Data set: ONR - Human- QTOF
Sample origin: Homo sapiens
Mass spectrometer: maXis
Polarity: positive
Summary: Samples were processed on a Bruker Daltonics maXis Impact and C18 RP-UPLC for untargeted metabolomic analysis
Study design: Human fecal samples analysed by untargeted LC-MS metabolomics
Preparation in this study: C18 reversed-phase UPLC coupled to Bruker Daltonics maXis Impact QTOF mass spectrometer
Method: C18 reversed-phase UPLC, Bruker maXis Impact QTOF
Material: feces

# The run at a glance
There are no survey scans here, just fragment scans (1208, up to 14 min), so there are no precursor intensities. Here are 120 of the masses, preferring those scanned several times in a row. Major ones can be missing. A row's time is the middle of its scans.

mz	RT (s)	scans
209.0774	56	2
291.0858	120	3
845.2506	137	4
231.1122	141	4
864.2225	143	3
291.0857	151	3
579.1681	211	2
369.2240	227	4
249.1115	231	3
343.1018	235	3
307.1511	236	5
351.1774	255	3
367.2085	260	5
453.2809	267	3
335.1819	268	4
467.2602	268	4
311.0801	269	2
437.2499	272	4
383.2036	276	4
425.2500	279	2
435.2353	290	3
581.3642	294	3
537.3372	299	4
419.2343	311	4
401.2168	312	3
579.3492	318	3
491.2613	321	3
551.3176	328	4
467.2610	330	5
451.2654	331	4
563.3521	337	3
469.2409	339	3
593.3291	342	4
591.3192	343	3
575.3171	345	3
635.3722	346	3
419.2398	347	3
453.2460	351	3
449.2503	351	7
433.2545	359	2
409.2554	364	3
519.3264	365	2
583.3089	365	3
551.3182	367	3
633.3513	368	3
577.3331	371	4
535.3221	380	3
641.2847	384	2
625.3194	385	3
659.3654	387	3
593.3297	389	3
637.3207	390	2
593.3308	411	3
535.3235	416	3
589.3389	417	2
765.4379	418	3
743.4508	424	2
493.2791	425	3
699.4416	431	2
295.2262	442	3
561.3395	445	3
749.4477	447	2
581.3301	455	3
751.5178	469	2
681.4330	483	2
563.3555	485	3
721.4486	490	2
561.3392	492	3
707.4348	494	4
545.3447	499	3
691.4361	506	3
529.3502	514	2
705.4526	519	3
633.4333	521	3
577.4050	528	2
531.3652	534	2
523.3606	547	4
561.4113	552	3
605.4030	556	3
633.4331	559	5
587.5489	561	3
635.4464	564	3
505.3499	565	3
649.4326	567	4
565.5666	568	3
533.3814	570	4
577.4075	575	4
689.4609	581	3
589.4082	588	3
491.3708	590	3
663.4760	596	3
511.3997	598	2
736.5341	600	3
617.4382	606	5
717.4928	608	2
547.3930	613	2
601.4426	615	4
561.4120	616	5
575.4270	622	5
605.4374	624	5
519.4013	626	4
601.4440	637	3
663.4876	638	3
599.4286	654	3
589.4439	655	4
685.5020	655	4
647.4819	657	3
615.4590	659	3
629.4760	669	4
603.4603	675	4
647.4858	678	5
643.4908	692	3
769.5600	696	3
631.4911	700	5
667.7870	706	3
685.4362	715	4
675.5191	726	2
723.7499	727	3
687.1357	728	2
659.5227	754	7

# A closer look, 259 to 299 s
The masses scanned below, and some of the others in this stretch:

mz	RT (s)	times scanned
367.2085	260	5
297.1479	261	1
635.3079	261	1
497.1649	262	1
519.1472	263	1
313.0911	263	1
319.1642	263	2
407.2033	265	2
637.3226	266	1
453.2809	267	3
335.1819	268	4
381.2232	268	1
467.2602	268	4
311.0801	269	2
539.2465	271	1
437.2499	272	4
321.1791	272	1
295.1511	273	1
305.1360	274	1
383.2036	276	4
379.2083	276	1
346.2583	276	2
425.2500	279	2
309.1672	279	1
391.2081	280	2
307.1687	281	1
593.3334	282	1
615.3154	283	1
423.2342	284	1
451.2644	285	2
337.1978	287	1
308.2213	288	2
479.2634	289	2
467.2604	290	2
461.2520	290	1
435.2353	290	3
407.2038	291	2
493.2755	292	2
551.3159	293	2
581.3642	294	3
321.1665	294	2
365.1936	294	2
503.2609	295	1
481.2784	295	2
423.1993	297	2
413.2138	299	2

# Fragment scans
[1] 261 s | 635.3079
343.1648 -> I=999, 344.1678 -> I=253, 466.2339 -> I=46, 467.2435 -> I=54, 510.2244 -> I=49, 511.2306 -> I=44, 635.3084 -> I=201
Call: Ion formula probably C34H43N4O8+. This scan alone may not settle the call.

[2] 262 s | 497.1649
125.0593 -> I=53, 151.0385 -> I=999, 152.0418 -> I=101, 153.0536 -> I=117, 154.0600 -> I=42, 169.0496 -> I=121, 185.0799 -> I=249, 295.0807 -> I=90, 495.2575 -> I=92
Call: Fragments: 185.0799 C9H13O4+, 169.0496 C8H9O4+, 153.0536 C8H9O3+, 151.0385 C8H7O3+. Tentatively COc1cc(C(=O)OCC2OC(Oc3cc(OC)c(OC)c(OC)c3)C(O)C(O)C2O)ccc1O or a related isomer (C23H28O12, [M+H]+). Class: Tannins.

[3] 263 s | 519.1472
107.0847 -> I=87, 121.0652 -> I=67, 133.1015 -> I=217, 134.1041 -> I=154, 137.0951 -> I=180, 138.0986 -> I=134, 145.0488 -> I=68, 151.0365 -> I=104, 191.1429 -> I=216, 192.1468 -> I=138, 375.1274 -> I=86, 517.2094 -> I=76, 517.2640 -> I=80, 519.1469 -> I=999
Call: Comes out with scan 2, and the two masses fit one molecule, C23H28O12, as [M+H]+ there and [M+Na]+ here. Going by this scan only: Fragment formulas: 145.0488 C6H9O4+, 137.0951 C9H13O+, 107.0847 C8H11+. Level 4: C19H19FN10O7 | [M+H]+.

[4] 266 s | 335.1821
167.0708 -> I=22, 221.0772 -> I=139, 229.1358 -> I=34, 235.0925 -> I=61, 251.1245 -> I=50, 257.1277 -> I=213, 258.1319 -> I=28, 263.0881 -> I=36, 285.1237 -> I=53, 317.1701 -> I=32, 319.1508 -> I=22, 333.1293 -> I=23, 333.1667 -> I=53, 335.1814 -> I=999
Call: Ion formula probably C17H28NaO5+. This scan alone may not settle the call.

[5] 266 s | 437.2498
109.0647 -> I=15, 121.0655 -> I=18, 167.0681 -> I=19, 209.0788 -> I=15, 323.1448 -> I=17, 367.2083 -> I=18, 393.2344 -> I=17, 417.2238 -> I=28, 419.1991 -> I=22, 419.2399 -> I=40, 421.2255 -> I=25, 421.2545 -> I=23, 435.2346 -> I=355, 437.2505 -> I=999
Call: Assigned product ions: 419.2399 C22H36NaO6+, 367.2083 C18H32NaO6+, 323.1448 C15H24NaO6+, 209.0788 C9H14NaO4+, 167.0681 C7H12NaO3+, 109.0647 C7H9O+. Ion formula probably C22H38NaO7+.

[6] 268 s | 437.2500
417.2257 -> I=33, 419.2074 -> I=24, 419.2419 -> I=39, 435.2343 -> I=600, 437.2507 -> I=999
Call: Ion formula probably C22H38NaO7+.

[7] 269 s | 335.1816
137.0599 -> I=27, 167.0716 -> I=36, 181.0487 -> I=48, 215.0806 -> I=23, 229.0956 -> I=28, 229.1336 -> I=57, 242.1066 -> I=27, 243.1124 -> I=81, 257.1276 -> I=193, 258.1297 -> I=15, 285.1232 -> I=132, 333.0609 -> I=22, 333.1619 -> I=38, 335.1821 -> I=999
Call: Ion formula probably C17H28NaO5+. This scan alone may not settle the call.

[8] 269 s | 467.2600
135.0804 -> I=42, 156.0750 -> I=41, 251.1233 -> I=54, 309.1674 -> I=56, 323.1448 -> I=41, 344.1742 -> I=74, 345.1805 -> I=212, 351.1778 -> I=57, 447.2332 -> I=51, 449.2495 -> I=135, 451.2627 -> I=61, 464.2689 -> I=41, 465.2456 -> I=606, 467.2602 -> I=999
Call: Peaks explained: 449.2495 C21H33N6O5+, 345.1805 C19H25N2O4+. Best formula C21H34N6O6 as [M+H]+; not identified further.

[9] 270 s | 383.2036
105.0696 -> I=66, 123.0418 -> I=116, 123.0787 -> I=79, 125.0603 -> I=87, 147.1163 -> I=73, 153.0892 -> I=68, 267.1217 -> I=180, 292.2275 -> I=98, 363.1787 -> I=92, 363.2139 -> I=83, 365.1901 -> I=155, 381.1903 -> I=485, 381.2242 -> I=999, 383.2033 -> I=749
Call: Ion formula probably C18H32NaO7+. This scan alone may not settle the call.

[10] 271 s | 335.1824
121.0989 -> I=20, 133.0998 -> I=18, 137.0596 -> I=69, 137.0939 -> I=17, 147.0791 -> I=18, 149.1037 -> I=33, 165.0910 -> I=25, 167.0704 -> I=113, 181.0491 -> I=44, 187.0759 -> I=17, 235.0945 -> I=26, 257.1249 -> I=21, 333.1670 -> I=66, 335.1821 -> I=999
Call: Ion formula probably C17H28NaO5+.
Ranked candidates for C17H28O5 [M+Na]+:
- Arteether, CCOC1OC2OC3(C)CCC4C(C)CCC(C1C)C24OO3 (35%)
- not listed (65%)

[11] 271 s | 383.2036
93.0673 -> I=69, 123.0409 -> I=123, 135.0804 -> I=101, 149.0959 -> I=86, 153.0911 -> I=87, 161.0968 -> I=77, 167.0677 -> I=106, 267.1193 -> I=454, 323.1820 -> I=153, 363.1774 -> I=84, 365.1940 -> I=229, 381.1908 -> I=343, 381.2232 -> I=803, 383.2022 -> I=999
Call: Fragments: 323.1820 C16H28NaO5+, 267.1193 C12H20NaO5+, 167.0677 C7H12NaO3+, 123.0409 C5H8NaO2+. Ion formula probably C18H32NaO7+.

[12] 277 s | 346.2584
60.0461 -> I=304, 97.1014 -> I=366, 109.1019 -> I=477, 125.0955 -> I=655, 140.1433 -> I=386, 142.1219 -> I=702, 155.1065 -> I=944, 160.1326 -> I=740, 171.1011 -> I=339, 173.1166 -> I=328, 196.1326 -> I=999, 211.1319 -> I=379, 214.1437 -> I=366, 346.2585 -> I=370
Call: Peaks explained: 160.1326 C8H18NO2+, 155.1065 C9H15O2+. Ion C18H36NO5+, likely [M+H]+ of C18H35NO5; structure open.

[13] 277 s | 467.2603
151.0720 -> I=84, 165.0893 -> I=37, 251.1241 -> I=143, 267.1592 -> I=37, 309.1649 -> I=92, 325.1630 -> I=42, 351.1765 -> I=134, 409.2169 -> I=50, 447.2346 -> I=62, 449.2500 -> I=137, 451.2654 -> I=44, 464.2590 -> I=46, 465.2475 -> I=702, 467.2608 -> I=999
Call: Ion formula probably C23H40NaO8+. This spectrum alone may not be enough to confirm it.

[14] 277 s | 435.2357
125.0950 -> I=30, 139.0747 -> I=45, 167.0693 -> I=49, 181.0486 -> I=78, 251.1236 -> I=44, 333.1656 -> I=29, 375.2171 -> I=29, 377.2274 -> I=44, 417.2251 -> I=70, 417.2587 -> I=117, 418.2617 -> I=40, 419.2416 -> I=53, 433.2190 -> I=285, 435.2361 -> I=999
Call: Ion formula probably C22H36NaO7+. This scan alone may not settle the call.

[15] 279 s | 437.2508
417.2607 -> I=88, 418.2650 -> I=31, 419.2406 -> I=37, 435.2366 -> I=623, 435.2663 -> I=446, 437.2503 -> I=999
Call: Ion formula probably C22H38NaO7+. This scan alone may not settle the call.

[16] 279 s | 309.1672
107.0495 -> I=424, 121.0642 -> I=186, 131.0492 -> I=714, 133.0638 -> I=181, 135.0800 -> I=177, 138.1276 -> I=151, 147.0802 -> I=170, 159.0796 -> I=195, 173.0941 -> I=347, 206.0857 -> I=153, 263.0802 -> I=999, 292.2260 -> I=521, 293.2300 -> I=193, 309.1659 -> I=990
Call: By mass alone: 138.1276 C9H16N+, 121.0642 C8H9O+, 107.0495 C7H7O+.

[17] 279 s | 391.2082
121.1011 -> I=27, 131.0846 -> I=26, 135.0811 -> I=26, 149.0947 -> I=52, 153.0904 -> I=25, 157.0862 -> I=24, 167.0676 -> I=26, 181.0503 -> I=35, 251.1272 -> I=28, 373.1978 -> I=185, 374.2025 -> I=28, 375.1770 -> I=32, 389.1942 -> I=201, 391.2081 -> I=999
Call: Fragment formulas: 375.1770 C19H28NaO6+, 373.1978 C20H30NaO5+, 149.0947 C10H13O+. The ion is C20H32NaO6+.

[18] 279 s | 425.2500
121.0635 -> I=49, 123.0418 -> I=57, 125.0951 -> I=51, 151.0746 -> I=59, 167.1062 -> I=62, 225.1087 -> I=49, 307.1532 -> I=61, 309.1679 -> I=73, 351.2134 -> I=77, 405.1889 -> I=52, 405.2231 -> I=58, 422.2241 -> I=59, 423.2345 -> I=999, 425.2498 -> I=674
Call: Tentative formulas, best first: C21H38NaO7+, score 0.19.

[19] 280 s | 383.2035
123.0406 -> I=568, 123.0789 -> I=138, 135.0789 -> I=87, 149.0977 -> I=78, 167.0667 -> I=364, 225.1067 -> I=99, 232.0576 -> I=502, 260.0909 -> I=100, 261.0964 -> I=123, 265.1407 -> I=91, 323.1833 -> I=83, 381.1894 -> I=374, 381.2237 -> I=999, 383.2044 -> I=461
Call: Ion formula probably C18H32NaO7+. This scan alone may not settle the call.

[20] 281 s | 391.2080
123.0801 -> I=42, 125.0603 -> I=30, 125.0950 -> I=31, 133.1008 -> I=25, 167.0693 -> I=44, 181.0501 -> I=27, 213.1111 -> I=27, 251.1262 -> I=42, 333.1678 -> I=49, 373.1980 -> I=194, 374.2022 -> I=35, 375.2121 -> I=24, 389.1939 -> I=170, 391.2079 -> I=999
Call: Assigned product ions: 373.1980 C20H30NaO5+, 251.1262 C14H19O4+, 167.0693 C9H11O3+. Ion C20H32NaO6+, likely [M+Na]+ of C20H32O6; structure open.

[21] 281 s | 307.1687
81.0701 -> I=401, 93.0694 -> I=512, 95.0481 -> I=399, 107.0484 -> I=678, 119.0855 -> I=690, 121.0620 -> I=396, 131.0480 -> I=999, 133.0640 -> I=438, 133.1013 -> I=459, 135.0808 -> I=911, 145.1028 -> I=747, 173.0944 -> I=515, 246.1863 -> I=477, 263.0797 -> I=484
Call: The ion is C21H23O2+. This scan alone may not settle the call.

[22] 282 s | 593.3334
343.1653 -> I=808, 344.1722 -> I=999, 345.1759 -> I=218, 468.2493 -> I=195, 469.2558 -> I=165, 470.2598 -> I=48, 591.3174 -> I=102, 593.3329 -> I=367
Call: Ion C33H45N4O6+, likely [M+H]+ of C33H44N4O6; structure open. Class: Tetrapyrroles and derivatives.
Ranked candidates for C33H44N4O6 [M+H]+:
- CCC1=C(C)C(Cc2[nH]c(C=C3N=C(CC4NC(=O)C(C)C4CC)C(C)=C3CCC(=O)O)c(CCC(=O)O)c2C)NC1=O (in silico) (16%)
- not listed (84%)

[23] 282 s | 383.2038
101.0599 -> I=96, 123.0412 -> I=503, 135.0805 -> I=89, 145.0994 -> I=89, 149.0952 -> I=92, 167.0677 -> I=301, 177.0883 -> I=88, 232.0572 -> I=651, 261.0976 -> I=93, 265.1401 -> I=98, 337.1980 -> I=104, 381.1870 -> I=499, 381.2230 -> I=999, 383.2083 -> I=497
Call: Ion formula probably C18H32NaO7+. This scan alone may not settle the call.

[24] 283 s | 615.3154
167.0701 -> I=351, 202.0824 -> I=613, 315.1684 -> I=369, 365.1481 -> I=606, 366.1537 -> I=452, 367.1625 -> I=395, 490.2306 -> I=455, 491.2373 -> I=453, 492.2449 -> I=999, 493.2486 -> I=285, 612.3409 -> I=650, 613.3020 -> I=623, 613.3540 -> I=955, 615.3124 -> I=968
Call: Comes out with scan 22, and the two masses fit one molecule, C33H44N4O6, as [M+H]+ there and [M+Na]+ here. The ion is then C33H44N4NaO6+.
Ranked candidates for C33H44N4O6 [M+Na]+:
- Urobilinogen, CCC1=C(C)C(Cc2[nH]c(Cc3[nH]c(CC4NC(=O)C(C)=C4CC)c(C)c3CCC(=O)O)c(CCC(=O)O)c2C)NC1=O (42%)
- CCC1=C(C)C(Cc2[nH]c(Cc3[nH]c(CC4NC(=O)C(CC)=C4C)c(C)c3CCC(=O)O)c(CCC(=O)O)c2C)NC1=O (5%)
- not listed (53%)

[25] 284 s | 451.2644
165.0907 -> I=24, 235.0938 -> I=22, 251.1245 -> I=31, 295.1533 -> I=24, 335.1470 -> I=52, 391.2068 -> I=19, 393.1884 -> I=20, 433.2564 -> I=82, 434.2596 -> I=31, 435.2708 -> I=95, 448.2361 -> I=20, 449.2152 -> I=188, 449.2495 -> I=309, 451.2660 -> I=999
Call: By mass alone: 165.0907 C10H13O2+.

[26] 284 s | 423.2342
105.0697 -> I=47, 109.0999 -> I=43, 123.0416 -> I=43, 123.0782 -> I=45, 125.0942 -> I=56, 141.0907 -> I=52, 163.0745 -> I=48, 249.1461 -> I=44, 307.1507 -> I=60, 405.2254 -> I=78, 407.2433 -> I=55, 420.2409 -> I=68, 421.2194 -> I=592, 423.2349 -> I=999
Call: Assigned product ions: 307.1507 C15H24NaO5+, 125.0942 C6H14NaO+. Ion formula probably C21H36NaO7+.

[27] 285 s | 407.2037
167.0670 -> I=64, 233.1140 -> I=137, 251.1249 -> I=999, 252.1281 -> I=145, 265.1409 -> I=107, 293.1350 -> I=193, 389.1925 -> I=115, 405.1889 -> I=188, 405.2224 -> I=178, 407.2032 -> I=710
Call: Assigned ions: 389.1925 C20H30NaO6+, 293.1350 C14H22NaO5+, 265.1409 C13H22NaO4+, 251.1249 C12H20NaO4+, 233.1140 C12H18NaO3+, 167.0670 C7H12NaO3+. Ion formula probably C20H32NaO7+.

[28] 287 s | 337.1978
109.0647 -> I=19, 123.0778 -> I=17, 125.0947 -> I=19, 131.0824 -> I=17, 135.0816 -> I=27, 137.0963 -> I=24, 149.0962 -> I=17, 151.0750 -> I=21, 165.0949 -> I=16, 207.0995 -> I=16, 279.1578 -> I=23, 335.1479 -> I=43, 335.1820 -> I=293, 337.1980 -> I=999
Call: Assigned ions: 151.0750 C9H11O2+, 137.0963 C9H13O+. Ion formula probably C17H30NaO5+.

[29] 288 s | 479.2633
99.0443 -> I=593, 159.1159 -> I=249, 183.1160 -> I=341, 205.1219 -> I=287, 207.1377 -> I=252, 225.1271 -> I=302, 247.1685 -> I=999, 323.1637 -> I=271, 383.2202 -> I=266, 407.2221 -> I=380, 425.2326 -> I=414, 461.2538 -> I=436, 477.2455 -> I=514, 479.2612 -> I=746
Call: Ion C26H39O8+, likely [M+H]+ of C26H38O8; structure open.

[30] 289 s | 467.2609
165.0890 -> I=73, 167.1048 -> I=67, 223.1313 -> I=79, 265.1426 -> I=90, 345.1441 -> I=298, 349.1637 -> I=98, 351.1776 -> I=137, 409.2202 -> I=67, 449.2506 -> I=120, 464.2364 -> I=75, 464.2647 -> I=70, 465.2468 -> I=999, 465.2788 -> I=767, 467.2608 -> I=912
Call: Mass differences fit H2O to 449.2506.

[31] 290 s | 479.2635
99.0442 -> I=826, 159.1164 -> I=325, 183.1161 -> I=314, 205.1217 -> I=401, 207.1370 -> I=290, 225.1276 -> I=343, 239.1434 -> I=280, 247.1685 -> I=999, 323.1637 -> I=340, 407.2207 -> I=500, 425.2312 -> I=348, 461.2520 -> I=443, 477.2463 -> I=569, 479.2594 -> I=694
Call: Tentative formulas, best first: C27H35N4O4+, score 0.28. Mass differences fit H2O to 461.2520, 3 H2O to 425.2312. By mass alone: 159.1164 C12H15+, 99.0442 C5H7O2+.

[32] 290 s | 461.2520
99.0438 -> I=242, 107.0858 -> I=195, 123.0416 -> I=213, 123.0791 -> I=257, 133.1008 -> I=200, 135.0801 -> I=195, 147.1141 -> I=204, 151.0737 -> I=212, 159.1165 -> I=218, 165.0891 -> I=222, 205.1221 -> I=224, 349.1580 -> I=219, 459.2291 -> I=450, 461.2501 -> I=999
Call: Ion formula probably C26H37O7+. This scan alone may not settle the call.

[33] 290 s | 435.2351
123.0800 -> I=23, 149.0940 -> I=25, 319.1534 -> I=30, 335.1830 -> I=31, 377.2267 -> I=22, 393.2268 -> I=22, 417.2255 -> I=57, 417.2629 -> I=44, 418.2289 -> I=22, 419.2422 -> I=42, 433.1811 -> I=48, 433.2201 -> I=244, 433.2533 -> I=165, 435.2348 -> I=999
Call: Ion formula probably C22H36NaO7+. This scan alone may not settle the call.

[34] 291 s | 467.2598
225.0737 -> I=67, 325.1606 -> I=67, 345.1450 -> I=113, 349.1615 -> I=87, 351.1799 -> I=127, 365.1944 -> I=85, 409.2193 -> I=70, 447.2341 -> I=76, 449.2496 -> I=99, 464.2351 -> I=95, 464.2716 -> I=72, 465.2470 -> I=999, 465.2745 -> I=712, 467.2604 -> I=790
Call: Ion formula probably C23H40NaO8+. This scan alone may not settle the call.

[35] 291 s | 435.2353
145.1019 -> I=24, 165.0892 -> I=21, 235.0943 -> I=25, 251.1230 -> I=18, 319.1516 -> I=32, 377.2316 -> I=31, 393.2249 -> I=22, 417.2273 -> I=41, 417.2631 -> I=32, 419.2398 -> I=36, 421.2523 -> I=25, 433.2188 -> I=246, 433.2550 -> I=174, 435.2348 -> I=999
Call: Ion formula probably C22H36NaO7+. This scan alone may not settle the call.

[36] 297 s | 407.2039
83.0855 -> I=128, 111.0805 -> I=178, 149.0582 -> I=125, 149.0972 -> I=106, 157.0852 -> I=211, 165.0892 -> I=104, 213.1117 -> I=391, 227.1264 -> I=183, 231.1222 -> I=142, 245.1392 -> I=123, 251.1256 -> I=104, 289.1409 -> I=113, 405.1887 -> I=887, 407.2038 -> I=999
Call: By mass alone: 157.0852 C8H13O3+, 111.0805 C7H11O+, 83.0855 C6H11+.

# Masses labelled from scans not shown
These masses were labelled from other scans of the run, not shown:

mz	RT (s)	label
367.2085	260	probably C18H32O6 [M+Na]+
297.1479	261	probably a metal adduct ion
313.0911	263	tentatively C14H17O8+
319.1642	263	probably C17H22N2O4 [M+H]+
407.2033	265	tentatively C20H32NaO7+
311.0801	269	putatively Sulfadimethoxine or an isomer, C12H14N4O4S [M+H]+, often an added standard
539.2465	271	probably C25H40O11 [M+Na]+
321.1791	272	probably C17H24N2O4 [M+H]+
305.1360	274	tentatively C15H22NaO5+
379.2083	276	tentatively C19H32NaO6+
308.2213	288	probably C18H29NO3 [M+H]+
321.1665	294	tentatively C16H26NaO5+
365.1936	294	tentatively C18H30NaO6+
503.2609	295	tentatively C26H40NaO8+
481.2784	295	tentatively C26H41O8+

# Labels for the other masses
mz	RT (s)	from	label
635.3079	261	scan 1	tentatively C34H43N4O8+
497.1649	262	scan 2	tentatively COc1cc(C(=O)OCC2OC(Oc3cc(OC)c(OC)c(OC)c3)C(O)C(O)C2O)ccc1O or an isomer, C23H28O12 [M+H]+
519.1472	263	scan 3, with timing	probably C19H19FN10O7 [M+H]+, though it may just be [M+Na]+ of the molecule that gives 497.1649 (C23H28O12)
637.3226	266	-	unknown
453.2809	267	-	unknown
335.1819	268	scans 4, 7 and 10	tentatively C17H28NaO5+
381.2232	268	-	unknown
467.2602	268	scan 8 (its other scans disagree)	probably C21H34N6O6 [M+H]+
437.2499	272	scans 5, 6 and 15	tentatively C22H38NaO7+
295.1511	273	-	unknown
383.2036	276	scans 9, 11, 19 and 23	tentatively C18H32NaO7+
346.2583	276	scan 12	probably C18H35NO5 [M+H]+
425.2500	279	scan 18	unknown
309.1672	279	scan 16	unknown
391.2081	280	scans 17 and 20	probably C20H32O6 [M+Na]+
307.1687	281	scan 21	probably C21H23O2+
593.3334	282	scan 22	probably C33H44N4O6 [M+H]+
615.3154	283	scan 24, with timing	probably [M+Na]+ of the molecule that gives 593.3334 (C33H44N4O6)
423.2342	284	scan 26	tentatively C21H36NaO7+
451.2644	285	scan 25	unknown
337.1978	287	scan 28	tentatively C17H30NaO5+
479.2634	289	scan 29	probably C26H38O8 [M+H]+
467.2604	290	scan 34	tentatively C23H40NaO8+
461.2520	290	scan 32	tentatively C26H37O7+
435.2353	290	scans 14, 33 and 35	tentatively C22H36NaO7+
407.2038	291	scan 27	tentatively C20H32NaO7+
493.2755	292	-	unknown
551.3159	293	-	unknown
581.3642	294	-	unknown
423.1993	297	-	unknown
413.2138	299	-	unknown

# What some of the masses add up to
- At 282 s, 2 masses probably come from one molecule, C33H44N4O6: 593.3334 [M+H]+ and 615.3154 [M+Na]+.